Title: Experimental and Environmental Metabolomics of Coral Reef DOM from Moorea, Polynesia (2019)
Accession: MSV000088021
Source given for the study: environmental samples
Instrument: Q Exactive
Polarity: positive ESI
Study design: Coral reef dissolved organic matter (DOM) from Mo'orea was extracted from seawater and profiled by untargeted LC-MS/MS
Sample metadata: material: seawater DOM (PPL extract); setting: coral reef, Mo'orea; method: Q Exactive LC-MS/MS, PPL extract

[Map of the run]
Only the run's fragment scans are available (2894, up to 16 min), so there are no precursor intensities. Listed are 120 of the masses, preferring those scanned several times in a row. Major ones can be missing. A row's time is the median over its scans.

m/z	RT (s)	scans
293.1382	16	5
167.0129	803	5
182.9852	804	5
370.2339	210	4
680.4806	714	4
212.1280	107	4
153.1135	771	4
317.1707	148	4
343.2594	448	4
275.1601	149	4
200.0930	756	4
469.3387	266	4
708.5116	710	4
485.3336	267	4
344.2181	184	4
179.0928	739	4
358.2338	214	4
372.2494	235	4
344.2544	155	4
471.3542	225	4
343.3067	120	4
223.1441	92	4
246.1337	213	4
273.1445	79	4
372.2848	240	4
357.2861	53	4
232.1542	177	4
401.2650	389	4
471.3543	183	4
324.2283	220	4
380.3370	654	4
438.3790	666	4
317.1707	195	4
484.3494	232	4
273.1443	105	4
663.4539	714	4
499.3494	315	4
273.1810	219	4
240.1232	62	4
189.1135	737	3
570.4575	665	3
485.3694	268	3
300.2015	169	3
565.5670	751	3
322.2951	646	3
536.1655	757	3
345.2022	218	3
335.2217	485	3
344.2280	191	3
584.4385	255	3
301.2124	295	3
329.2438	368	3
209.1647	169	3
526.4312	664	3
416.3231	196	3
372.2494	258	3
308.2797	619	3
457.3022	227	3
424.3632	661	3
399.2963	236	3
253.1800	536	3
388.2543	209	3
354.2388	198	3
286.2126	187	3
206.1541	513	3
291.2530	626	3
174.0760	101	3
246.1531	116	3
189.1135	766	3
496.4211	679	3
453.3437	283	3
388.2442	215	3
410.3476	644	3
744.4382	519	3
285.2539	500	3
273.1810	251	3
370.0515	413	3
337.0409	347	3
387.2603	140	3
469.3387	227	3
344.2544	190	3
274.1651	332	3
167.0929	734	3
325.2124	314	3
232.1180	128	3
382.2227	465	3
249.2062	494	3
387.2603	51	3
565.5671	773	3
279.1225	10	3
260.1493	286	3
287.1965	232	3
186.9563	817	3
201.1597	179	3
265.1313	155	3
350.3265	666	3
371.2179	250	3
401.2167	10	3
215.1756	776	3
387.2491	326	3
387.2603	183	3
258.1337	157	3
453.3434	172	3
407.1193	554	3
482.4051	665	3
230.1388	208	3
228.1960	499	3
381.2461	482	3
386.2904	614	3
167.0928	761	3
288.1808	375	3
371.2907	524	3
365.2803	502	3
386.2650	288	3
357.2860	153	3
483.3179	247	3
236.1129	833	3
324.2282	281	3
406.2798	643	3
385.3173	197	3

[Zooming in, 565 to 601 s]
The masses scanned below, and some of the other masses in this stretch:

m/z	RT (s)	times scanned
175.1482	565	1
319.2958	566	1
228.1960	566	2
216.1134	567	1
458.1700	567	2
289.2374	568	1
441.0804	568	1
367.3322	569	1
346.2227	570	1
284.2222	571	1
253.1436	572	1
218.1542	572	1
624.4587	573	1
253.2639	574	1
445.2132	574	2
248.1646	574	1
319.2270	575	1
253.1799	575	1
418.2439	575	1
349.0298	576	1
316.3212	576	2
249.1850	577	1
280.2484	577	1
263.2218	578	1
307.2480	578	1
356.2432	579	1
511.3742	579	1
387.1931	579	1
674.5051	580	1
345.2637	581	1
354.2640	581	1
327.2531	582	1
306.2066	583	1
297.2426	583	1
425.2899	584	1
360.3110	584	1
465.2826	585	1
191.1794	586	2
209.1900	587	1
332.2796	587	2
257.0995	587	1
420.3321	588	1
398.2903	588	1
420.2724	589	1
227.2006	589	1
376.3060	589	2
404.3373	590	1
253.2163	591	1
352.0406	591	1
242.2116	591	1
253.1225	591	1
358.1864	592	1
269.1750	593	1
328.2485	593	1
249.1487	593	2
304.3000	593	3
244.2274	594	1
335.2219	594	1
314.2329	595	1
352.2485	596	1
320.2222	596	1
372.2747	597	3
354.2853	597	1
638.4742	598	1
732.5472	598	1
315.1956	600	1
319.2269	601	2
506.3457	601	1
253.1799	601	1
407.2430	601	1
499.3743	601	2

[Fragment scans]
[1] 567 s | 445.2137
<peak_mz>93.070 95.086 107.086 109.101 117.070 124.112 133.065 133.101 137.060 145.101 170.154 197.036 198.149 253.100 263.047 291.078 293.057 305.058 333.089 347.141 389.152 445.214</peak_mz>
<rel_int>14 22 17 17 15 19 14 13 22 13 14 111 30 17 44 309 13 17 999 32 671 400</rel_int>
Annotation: Neutral losses: C4H8 to 389.152. Candidate ion formulas, none certain: C24H30FN2O5+ 0.25. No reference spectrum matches.

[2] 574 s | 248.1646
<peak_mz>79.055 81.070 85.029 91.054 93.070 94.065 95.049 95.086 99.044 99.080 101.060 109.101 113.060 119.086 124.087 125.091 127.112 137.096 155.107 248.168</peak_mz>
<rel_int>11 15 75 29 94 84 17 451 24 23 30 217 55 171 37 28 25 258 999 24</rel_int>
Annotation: Composition C15H22NO2+; not identified further.
Peak assignments: 85.029 = C4H5O2+; 93.070 = C7H9+; 94.065 = C6H8N+; 95.086 = C7H11+; 109.101 = C8H13+; 113.060 = C6H9O2+; 119.086 = C9H11+; 137.096 = C9H13O+; 155.107 = C9H15O2+ loss of C6H7N; 248.168 = C15H22NO2+ precursor

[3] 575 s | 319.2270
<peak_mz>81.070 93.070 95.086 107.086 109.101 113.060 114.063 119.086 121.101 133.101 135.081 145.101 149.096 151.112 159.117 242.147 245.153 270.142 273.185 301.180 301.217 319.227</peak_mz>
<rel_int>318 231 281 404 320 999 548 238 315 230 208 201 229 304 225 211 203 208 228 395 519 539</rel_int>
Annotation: Composition C20H31O3+; not identified further.
Peak assignments: 81.070 = C6H9+; 93.070 = C7H9+; 95.086 = C7H11+; 107.086 = C8H11+; 109.101 = C8H13+; 113.060 = C6H9O2+; 119.086 = C9H11+; 121.101 = C9H13+; 133.101 = C10H13+; 135.081 = C9H11O+; 145.101 = C11H13+; 149.096 = C10H13O+; 151.112 = C10H15O+; 159.117 = C12H15+; 245.153 = C16H21O2+ loss of C4H10O; 273.185 = C18H25O2+ loss of C2H6O; 301.217 = C20H29O2+ loss of H2O; 319.227 = C20H31O3+ precursor

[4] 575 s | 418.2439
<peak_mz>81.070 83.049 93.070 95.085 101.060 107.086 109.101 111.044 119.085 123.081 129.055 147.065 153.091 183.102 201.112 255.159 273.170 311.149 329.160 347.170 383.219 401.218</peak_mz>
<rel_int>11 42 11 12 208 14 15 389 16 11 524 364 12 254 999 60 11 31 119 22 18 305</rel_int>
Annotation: Level 3: C20H32O8 | [M+NH4]+ | (AA-BD)2 cylic or isomer | O=C1CCCCC(=O)OCCCCOC(=O)CCCCC(=O)OCCCCO1.
Peak assignments: 83.049 = C5H7O+; 101.060 = C5H9O2+; 111.044 = C6H7O2+; 129.055 = C6H9O3+; 147.065 = C6H11O4+; 183.102 = C10H15O3+; 201.112 = C10H17O4+; 255.159 = C14H23O4+; 401.218 = C20H33O8+ loss of NH3

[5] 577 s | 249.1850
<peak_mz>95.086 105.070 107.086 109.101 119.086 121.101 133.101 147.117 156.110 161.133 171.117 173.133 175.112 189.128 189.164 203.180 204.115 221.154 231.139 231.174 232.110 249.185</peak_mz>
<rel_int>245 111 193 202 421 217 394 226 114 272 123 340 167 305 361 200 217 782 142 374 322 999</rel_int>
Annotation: Composition C16H25O2+; not identified further.
Peak assignments: 95.086 = C7H11+; 105.070 = C8H9+; 107.086 = C8H11+; 109.101 = C8H13+; 119.086 = C9H11+; 121.101 = C9H13+; 133.101 = C10H13+; 147.117 = C11H15+; 161.133 = C12H17+ loss of C4H8O2; 171.117 = C13H15+; 173.133 = C13H17+ loss of C3H8O2; 175.112 = C12H15O+ loss of C4H10O; 189.128 = C13H17O+ loss of C3H8O; 189.164 = C14H21+ loss of C2H4O2; 203.180 = C15H23+ loss of CH2O2; 221.154 = C14H21O2+ loss of C2H4; 231.174 = C16H23O+ loss of H2O; 249.185 = C16H25O2+ precursor

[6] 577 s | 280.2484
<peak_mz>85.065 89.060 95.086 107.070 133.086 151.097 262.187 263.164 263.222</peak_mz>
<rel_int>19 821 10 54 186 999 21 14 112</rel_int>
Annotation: Ion C14H34NO4+, likely [M+NH4]+ of C14H30O4; structure open. Class: Organooxygen compounds.
Ranked candidates for C14H30O4 [M+NH4]+: 2-[2-(2-octoxyethoxy)ethoxy]ethanol, CCCCCCCCOCCOCCOCCO: 0.43; other: 0.57
Peak assignments: 107.070 = C4H11O3+; 151.097 = C6H15O4+; 263.222 = C14H31O4+ loss of NH3

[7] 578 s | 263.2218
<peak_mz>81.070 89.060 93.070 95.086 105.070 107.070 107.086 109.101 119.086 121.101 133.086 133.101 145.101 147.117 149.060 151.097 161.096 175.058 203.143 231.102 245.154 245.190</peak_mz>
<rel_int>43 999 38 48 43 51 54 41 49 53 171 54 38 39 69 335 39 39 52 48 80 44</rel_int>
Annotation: Appears at about the same time as scan 6, and the two masses fit one molecule, C14H30O4, as [M+NH4]+ there and [M+H]+ here. That would make the ion C14H31O4+.
Ranked candidates for C14H30O4 [M+H]+: 2-[2-(2-octoxyethoxy)ethoxy]ethanol, CCCCCCCCOCCOCCOCCO: 0.14; other: 0.86
Peak assignments: 81.070 = C6H9+; 95.086 = C7H11+; 105.070 = C8H9+; 107.070 = C4H11O3+; 107.086 = C8H11+; 109.101 = C8H13+; 119.086 = C9H11+; 121.101 = C9H13+; 133.101 = C10H13+; 151.097 = C6H15O4+

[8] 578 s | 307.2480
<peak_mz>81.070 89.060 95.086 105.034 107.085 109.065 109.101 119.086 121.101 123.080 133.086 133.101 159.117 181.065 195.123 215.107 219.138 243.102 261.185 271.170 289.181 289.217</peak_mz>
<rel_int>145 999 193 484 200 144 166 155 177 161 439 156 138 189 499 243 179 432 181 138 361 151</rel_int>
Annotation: Ion C16H35O5+, likely [M+H]+ of C16H34O5; structure open. Class: Organooxygen compounds.
Ranked candidates for C16H34O5 [M+H]+: CCCCCCCCOCCOCCOCCOCCO: 0.28; other: 0.72
Peak assignments: 81.070 = C6H9+; 89.060 = C4H9O2+; 95.086 = C7H11+; 107.085 = C8H11+; 109.065 = C7H9O+; 109.101 = C8H13+; 119.086 = C9H11+; 121.101 = C9H13+; 123.080 = C8H11O+; 133.086 = C6H13O3+; 133.101 = C10H13+; 159.117 = C12H15+; 195.123 = C8H19O5+

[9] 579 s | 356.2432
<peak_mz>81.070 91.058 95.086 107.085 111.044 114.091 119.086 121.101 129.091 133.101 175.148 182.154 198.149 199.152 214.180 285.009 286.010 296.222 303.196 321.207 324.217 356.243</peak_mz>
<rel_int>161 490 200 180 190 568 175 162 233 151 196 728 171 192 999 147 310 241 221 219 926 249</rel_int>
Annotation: Composition C19H34NO5+; not identified further.
Peak assignments: 81.070 = C6H9+; 95.086 = C7H11+; 107.085 = C8H11+; 111.044 = C6H7O2+; 114.091 = C6H12NO+; 119.086 = C9H11+; 121.101 = C9H13+; 129.091 = C7H13O2+; 133.101 = C10H13+; 175.148 = C13H19+; 182.154 = C11H20NO+; 198.149 = C11H20NO2+; 214.180 = C12H24NO2+; 296.222 = C17H30NO3+ loss of C2H4O2; 303.196 = C19H27O3+ loss of 2 H2O + NH3; 321.207 = C19H29O4+ loss of H2O + NH3; 324.217 = C18H30NO4+ loss of CH4O; 356.243 = C19H34NO5+ precursor

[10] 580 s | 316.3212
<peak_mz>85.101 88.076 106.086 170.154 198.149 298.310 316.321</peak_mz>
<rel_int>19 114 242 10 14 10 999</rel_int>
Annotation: Composition C19H42NO2+; not identified further.
Peak assignments: 85.101 = C6H13+; 170.154 = C10H20NO+; 298.310 = C19H40NO+ loss of H2O; 316.321 = C19H42NO2+ precursor

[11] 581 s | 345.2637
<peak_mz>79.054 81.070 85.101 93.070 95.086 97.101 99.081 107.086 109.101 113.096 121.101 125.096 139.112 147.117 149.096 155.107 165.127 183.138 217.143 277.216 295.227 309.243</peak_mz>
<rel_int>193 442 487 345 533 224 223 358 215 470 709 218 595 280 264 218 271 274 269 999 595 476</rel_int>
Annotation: Tentatively the lipid FA 18:1;O3 methyl ester (C19H36O5, [M+H]+).
Peak assignments: 79.054 = C6H7+; 81.070 = C6H9+; 85.101 = C6H13+; 93.070 = C7H9+; 95.086 = C7H11+; 97.101 = C7H13+; 99.081 = C6H11O+; 107.086 = C8H11+; 109.101 = C8H13+; 113.096 = C7H13O+; 121.101 = C9H13+; 125.096 = C8H13O+; 139.112 = C9H15O+; 147.117 = C11H15+; 149.096 = C10H13O+; 155.107 = C9H15O2+; 165.127 = C11H17O+; 183.138 = C11H19O2+; 217.143 = C11H21O4+; 277.216 = C18H29O2+; 295.227 = C18H31O3+; 309.243 = C19H33O3+ loss of 2 H2O

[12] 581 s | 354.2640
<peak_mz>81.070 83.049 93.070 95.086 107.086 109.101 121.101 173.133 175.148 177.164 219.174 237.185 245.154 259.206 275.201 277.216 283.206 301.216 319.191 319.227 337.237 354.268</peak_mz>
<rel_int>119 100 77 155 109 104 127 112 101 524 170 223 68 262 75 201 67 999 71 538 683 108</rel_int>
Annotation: Ion C20H36NO4+, likely [M+NH4]+ of C20H32O4; structure open.
Peak assignments: 81.070 = C6H9+; 83.049 = C5H7O+; 93.070 = C7H9+; 95.086 = C7H11+; 107.086 = C8H11+; 109.101 = C8H13+; 121.101 = C9H13+; 173.133 = C13H17+; 175.148 = C13H19+; 177.164 = C13H21+; 219.174 = C15H23O+; 237.185 = C15H25O2+; 259.206 = C18H27O+; 275.201 = C18H27O2+; 277.216 = C18H29O2+ loss of C2H7NO2; 283.206 = C20H27O+; 301.216 = C20H29O2+ loss of 2 H2O + NH3; 319.227 = C20H31O3+ loss of H2O + NH3; 337.237 = C20H33O4+ loss of NH3; 354.268 = C20H36NO4+ precursor

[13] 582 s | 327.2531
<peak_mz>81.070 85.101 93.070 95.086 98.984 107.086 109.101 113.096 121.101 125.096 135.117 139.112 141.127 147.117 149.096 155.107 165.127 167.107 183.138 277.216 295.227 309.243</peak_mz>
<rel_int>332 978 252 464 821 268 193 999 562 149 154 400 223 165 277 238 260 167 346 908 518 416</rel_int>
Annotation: Appears at about the same time as scan 11, and together they fit one molecule, C19H36O5, as [M+H]+ there and [M+H-H2O]+ here. That would make the ion C19H35O4+.
Peak assignments: 81.070 = C6H9+; 85.101 = C6H13+; 93.070 = C7H9+; 95.086 = C7H11+; 107.086 = C8H11+; 109.101 = C8H13+; 113.096 = C7H13O+; 121.101 = C9H13+; 125.096 = C8H13O+; 135.117 = C10H15+; 139.112 = C9H15O+; 141.127 = C9H17O+; 147.117 = C11H15+; 149.096 = C10H13O+; 155.107 = C9H15O2+; 165.127 = C11H17O+; 167.107 = C10H15O2+; 183.138 = C11H19O2+; 277.216 = C18H29O2+; 295.227 = C18H31O3+ loss of CH4O; 309.243 = C19H33O3+ loss of H2O

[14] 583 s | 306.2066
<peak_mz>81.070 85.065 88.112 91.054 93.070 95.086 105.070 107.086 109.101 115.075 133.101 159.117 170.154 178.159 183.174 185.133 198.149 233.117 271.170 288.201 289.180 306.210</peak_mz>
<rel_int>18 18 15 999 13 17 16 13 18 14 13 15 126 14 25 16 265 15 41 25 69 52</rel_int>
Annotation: Composition C18H28NO3+; not identified further.
Peak assignments: 91.054 = C7H7+; 170.154 = C10H20NO+; 198.149 = C11H20NO2+; 271.170 = C18H23O2+ loss of H2O + NH3; 289.180 = C18H25O3+ loss of NH3

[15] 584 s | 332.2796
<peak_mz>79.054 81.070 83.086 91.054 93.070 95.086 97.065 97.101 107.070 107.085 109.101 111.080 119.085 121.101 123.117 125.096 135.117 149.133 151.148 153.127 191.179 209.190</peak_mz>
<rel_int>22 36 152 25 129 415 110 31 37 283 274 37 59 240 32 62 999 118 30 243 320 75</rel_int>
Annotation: Ion C18H38NO4+, likely [M+NH4]+ of C18H34O4; structure open.
Ranked candidates for C18H34O4 [M+NH4]+: CC(C)CC(C)(C#CC(C)(CC(C)C)OCCO)OCCO: 0.29; other: 0.71
Peak assignments: 83.086 = C6H11+; 93.070 = C7H9+; 95.086 = C7H11+; 97.065 = C6H9O+; 107.085 = C8H11+; 109.101 = C8H13+; 119.085 = C9H11+; 121.101 = C9H13+; 125.096 = C8H13O+; 135.117 = C10H15+; 149.133 = C11H17+; 153.127 = C10H17O+

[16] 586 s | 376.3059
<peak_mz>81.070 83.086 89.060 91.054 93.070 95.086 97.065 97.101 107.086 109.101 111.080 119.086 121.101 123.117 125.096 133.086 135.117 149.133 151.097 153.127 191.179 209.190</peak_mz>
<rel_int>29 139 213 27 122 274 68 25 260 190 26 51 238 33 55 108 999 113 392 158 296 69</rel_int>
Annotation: Ion C20H42NO5+, likely [M+NH4]+ of C20H38O5; structure open.
Peak assignments: 83.086 = C6H11+; 93.070 = C7H9+; 95.086 = C7H11+; 97.065 = C6H9O+; 107.086 = C8H11+; 109.101 = C8H13+; 119.086 = C9H11+; 121.101 = C9H13+; 125.096 = C8H13O+; 135.117 = C10H15+; 149.133 = C11H17+; 151.097 = C6H15O4+; 153.127 = C10H17O+; 191.179 = C14H23+

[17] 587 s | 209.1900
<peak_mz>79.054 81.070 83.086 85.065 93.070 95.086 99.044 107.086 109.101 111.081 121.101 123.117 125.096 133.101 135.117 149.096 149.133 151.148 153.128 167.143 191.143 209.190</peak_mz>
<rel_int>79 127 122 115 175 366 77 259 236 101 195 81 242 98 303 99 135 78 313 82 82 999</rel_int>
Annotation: Composition C14H25O+; not identified further.
Peak assignments: 79.054 = C6H7+; 81.070 = C6H9+; 83.086 = C6H11+; 85.065 = C5H9O+; 93.070 = C7H9+; 95.086 = C7H11+; 107.086 = C8H11+; 109.101 = C8H13+; 111.081 = C7H11O+ loss of C7H14; 121.101 = C9H13+ loss of C5H12O; 123.117 = C9H15+ loss of C5H10O; 125.096 = C8H13O+ loss of C6H12; 135.117 = C10H15+ loss of C4H10O; 149.133 = C11H17+ loss of C3H8O; 151.148 = C11H19+ loss of C3H6O; 153.128 = C10H17O+ loss of C4H8; 167.143 = C11H19O+ loss of C3H6; 209.190 = C14H25O+ precursor

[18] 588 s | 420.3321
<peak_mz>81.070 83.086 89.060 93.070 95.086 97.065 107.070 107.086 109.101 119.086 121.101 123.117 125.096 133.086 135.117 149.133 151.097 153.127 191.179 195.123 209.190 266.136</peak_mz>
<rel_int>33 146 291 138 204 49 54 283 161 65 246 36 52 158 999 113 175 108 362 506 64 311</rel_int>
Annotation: Ion C22H46NO6+, likely [M+NH4]+ of C22H42O6; structure open.
Peak assignments: 83.086 = C6H11+; 93.070 = C7H9+; 95.086 = C7H11+; 97.065 = C6H9O+; 107.070 = C4H11O3+; 107.086 = C8H11+; 109.101 = C8H13+; 119.086 = C9H11+; 121.101 = C9H13+; 125.096 = C8H13O+; 135.117 = C10H15+; 149.133 = C11H17+; 151.097 = C6H15O4+; 153.127 = C10H17O+; 191.179 = C14H23+; 195.123 = C8H19O5+; 209.190 = C14H25O+

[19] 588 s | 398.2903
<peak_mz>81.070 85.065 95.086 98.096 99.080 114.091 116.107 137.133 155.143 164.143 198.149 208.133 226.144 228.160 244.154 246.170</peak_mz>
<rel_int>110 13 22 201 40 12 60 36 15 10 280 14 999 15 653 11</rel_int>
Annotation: Composition C22H40NO5+; not identified further.
Peak assignments: 81.070 = C6H9+; 98.096 = C6H12N+; 99.080 = C6H11O+; 116.107 = C6H14NO+; 198.149 = C11H20NO2+; 226.144 = C12H20NO3+; 244.154 = C12H22NO4+

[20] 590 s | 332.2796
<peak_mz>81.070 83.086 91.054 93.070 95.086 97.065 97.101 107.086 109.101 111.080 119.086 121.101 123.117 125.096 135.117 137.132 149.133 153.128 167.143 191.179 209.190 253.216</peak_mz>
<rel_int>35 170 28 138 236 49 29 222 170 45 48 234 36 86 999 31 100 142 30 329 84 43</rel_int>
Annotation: Ion C18H38NO4+, likely [M+NH4]+ of C18H34O4; structure open.
Ranked candidates for C18H34O4 [M+NH4]+: CC(C)CC(C)(C#CC(C)(CC(C)C)OCCO)OCCO: 0.29; other: 0.71
Peak assignments: 83.086 = C6H11+; 93.070 = C7H9+; 95.086 = C7H11+; 97.065 = C6H9O+; 107.086 = C8H11+; 109.101 = C8H13+; 111.080 = C7H11O+; 119.086 = C9H11+; 121.101 = C9H13+; 125.096 = C8H13O+; 135.117 = C10H15+; 149.133 = C11H17+; 153.128 = C10H17O+; 253.216 = C16H29O2+

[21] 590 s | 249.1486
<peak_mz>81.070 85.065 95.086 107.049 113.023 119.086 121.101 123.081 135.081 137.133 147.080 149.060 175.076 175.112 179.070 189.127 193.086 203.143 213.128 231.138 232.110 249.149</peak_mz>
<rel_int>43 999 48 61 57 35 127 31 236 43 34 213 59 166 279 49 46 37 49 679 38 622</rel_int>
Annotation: Ion C15H21O3+, likely [M+H]+ of C15H20O3; structure open.
Peak assignments: 81.070 = C6H9+; 85.065 = C5H9O+; 95.086 = C7H11+; 107.049 = C7H7O+; 113.023 = C5H5O3+; 121.101 = C9H13+; 135.081 = C9H11O+; 137.133 = C10H17+; 149.060 = C9H9O2+; 175.076 = C11H11O2+ loss of C4H10O; 175.112 = C12H15O+ loss of C3H6O2; 179.070 = C10H11O3+ loss of C5H10; 189.127 = C13H17O+ loss of C2H4O2; 193.086 = C11H13O3+ loss of C4H8; 213.128 = C15H17O+ loss of 2 H2O; 231.138 = C15H19O2+ loss of H2O; 249.149 = C15H21O3+ precursor

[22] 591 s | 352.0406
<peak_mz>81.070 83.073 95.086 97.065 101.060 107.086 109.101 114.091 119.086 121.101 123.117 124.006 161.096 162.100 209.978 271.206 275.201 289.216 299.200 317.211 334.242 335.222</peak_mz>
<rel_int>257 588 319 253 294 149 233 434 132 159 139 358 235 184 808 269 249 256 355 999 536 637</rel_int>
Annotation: Fragments with one fitting formula: 123.117 C9H15+, 121.101 C9H13+, 119.086 C9H11+, 114.091 C6H12NO+, 109.101 C8H13+, 107.086 C8H11+, 101.060 C5H9O2+, 97.065 C6H9O+, 95.086 C7H11+, 81.070 C6H9+. No formula scored well. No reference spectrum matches.

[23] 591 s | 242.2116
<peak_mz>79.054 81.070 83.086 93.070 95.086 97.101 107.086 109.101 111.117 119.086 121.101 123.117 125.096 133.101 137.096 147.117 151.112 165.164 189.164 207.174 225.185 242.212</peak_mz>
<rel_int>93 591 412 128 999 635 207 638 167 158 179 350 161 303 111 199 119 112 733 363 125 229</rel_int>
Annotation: Composition C14H28NO2+; not identified further.
Peak assignments: 79.054 = C6H7+; 81.070 = C6H9+; 83.086 = C6H11+; 93.070 = C7H9+; 95.086 = C7H11+; 97.101 = C7H13+; 107.086 = C8H11+; 109.101 = C8H13+; 111.117 = C8H15+; 119.086 = C9H11+; 121.101 = C9H13+; 123.117 = C9H15+; 125.096 = C8H13O+; 133.101 = C10H13+; 147.117 = C11H15+; 165.164 = C12H21+ loss of C2H7NO2; 189.164 = C14H21+ loss of 2 H2O + NH3; 207.174 = C14H23O+ loss of H2O + NH3; 225.185 = C14H25O2+ loss of NH3; 242.212 = C14H28NO2+ precursor

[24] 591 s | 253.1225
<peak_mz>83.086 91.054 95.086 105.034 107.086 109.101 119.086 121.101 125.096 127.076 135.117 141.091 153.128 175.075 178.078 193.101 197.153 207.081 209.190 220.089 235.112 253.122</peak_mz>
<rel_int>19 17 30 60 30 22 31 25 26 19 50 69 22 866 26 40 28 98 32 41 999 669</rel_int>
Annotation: Ion C17H17O2+, likely [M+H]+ of C17H16O2; structure open.
Peak assignments: 105.034 = C7H5O+; 175.075 = C11H11O2+ loss of C6H6; 193.101 = C15H13+ loss of C2H4O2; 207.081 = C15H11O+ loss of C2H6O; 235.112 = C17H15O+ loss of H2O; 253.122 = C17H17O2+ precursor

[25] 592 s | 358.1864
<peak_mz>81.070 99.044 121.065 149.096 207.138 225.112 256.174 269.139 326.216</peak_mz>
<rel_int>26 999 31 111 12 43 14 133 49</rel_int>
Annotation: Ion C17H28NO7+, likely [M+NH4]+ of C17H24O7; structure open. Class: Carboxylic acids and derivatives.
Peak assignments: 99.044 = C5H7O2+; 149.096 = C10H13O+; 225.112 = C12H17O4+; 269.139 = C14H21O5+ loss of C3H7NO2

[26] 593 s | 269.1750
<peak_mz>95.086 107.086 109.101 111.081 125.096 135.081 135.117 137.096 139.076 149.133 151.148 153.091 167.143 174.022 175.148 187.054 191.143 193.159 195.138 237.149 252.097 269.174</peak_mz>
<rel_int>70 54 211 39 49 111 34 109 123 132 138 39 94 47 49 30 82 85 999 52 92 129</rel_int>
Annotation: Ion C15H25O4+, likely [M+H]+ of C15H24O4; structure open.
Peak assignments: 95.086 = C7H11+; 107.086 = C8H11+; 109.101 = C8H13+; 125.096 = C8H13O+; 135.081 = C9H11O+; 137.096 = C9H13O+; 139.076 = C8H11O2+; 149.133 = C11H17+; 151.148 = C11H19+; 167.143 = C11H19O+; 175.148 = C13H19+ loss of C2H6O4; 191.143 = C13H19O+ loss of C2H6O3; 193.159 = C13H21O+ loss of C2H4O3; 195.138 = C12H19O2+ loss of C3H6O2; 237.149 = C14H21O3+ loss of CH4O; 269.174 = C15H25O4+ precursor

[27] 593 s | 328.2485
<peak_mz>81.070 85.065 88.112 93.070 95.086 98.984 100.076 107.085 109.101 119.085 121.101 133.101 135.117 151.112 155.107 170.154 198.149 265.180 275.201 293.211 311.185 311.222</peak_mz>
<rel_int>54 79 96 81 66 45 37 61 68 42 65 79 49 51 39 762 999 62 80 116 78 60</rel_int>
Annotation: Composition C18H34NO4+; not identified further.
Peak assignments: 81.070 = C6H9+; 85.065 = C5H9O+; 93.070 = C7H9+; 95.086 = C7H11+; 107.085 = C8H11+; 109.101 = C8H13+; 119.085 = C9H11+; 121.101 = C9H13+; 133.101 = C10H13+; 135.117 = C10H15+; 151.112 = C10H15O+; 170.154 = C10H20NO+; 198.149 = C11H20NO2+; 265.180 = C16H25O3+; 275.201 = C18H27O2+ loss of 2 H2O + NH3; 293.211 = C18H29O3+ loss of H2O + NH3; 311.222 = C18H31O4+ loss of NH3

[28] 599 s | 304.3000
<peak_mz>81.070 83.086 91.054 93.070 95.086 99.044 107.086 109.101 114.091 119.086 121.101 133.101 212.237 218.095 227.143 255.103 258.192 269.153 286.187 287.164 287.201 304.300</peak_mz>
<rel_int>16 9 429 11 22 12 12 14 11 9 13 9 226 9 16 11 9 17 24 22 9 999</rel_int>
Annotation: [M]+ of C21H38N: Benzododecinium, CCCCCCCCCCCC[N+](C)(C)Cc1ccccc1, or an isomer much like it. Class: Benzene and substituted derivatives.
Peak assignments: 91.054 = C7H7+; 95.086 = C7H11+; 212.237 = C14H30N+ loss of C7H8; 304.300 = C21H38N+ precursor

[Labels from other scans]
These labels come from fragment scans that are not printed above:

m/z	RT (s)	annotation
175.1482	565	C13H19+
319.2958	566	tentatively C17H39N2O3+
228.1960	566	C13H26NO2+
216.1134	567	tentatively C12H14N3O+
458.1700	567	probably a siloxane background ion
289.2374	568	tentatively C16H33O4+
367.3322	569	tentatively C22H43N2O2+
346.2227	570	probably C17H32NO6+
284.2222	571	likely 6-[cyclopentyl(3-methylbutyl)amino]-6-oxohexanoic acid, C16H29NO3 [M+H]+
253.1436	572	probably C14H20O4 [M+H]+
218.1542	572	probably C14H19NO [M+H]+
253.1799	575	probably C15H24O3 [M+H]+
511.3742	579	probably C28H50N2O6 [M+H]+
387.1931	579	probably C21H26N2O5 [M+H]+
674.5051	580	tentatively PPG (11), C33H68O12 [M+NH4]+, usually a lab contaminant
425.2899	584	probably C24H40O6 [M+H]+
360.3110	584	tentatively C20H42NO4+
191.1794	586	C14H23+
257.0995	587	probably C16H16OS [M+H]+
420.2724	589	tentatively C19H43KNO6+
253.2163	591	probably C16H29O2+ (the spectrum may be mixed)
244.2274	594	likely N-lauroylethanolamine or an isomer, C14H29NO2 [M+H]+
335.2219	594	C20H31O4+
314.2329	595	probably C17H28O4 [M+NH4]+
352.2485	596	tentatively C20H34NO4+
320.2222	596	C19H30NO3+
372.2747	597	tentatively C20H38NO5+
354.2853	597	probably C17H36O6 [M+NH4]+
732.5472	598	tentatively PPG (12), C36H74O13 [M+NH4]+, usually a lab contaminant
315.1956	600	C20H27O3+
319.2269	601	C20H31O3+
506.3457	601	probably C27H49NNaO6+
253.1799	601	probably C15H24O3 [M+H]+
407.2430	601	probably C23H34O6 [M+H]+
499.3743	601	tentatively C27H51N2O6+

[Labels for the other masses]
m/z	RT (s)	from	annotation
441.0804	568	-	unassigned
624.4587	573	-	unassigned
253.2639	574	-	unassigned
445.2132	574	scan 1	unassigned
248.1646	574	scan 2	C15H22NO2+
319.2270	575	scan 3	C20H31O3+
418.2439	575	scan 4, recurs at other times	tentatively (AA-BD)2 cylic or an isomer, C20H32O8 [M+NH4]+, usually a lab contaminant (perhaps background, or a peak's tail)
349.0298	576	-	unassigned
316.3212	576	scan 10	C19H42NO2+
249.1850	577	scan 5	C16H25O2+
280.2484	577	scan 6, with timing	probably [M+NH4]+ of the molecule that gives 263.2218 (C14H30O4)
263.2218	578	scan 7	probably C14H30O4 [M+H]+
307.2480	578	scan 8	probably C16H34O5 [M+H]+
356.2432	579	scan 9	C19H34NO5+
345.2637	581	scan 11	tentatively FA 18:1;O3 methyl ester, C19H36O5 [M+H]+
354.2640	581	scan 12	probably C20H32O4 [M+NH4]+
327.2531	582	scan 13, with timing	probably [M+H-H2O]+ of the molecule that gives 345.2637 (tentatively FA 18:1;O3 methyl ester)
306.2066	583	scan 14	C18H28NO3+
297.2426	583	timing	probably [M+H-H2O]+ of the molecule that gives 332.2796 (C18H34O4)
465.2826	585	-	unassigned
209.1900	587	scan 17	C14H25O+
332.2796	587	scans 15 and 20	probably C18H34O4 [M+NH4]+
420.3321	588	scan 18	probably C22H42O6 [M+NH4]+
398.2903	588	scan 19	C22H40NO5+
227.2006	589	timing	probably [M+H-NH3]+ of the molecule that gives 244.2274 (likely N-lauroylethanolamine or an isomer)
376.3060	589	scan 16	probably C20H38O5 [M+NH4]+
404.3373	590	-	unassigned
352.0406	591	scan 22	unassigned
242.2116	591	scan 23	C14H28NO2+
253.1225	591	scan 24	probably C17H16O2 [M+H]+
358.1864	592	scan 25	probably C17H24O7 [M+NH4]+
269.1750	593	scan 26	probably C15H24O4 [M+H]+
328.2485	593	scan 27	C18H34NO4+
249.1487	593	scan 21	probably C15H20O3 [M+H]+
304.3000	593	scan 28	Benzododecinium or an isomer, C21H38N [M]+, usually a lab contaminant
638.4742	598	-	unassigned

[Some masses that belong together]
- At 578 s, 2 masses probably come from one molecule, C14H30O4: 263.2218 [M+H]+ and 280.2484 [M+NH4]+.
- At 581 s, 2 masses probably come from one molecule, tentatively FA 18:1;O3 methyl ester (C19H36O5): 345.2637 [M+H]+ and 327.2531 [M+H-H2O]+.
- At 587 s, 2 masses probably come from one molecule, C18H34O4: 332.2796 [M+NH4]+ and 297.2426 [M+H-H2O]+.
- At 594 s, 2 masses probably come from one molecule, likely N-lauroylethanolamine or an isomer (C14H29NO2): 244.2274 [M+H]+ and 227.2006 [M+H-NH3]+.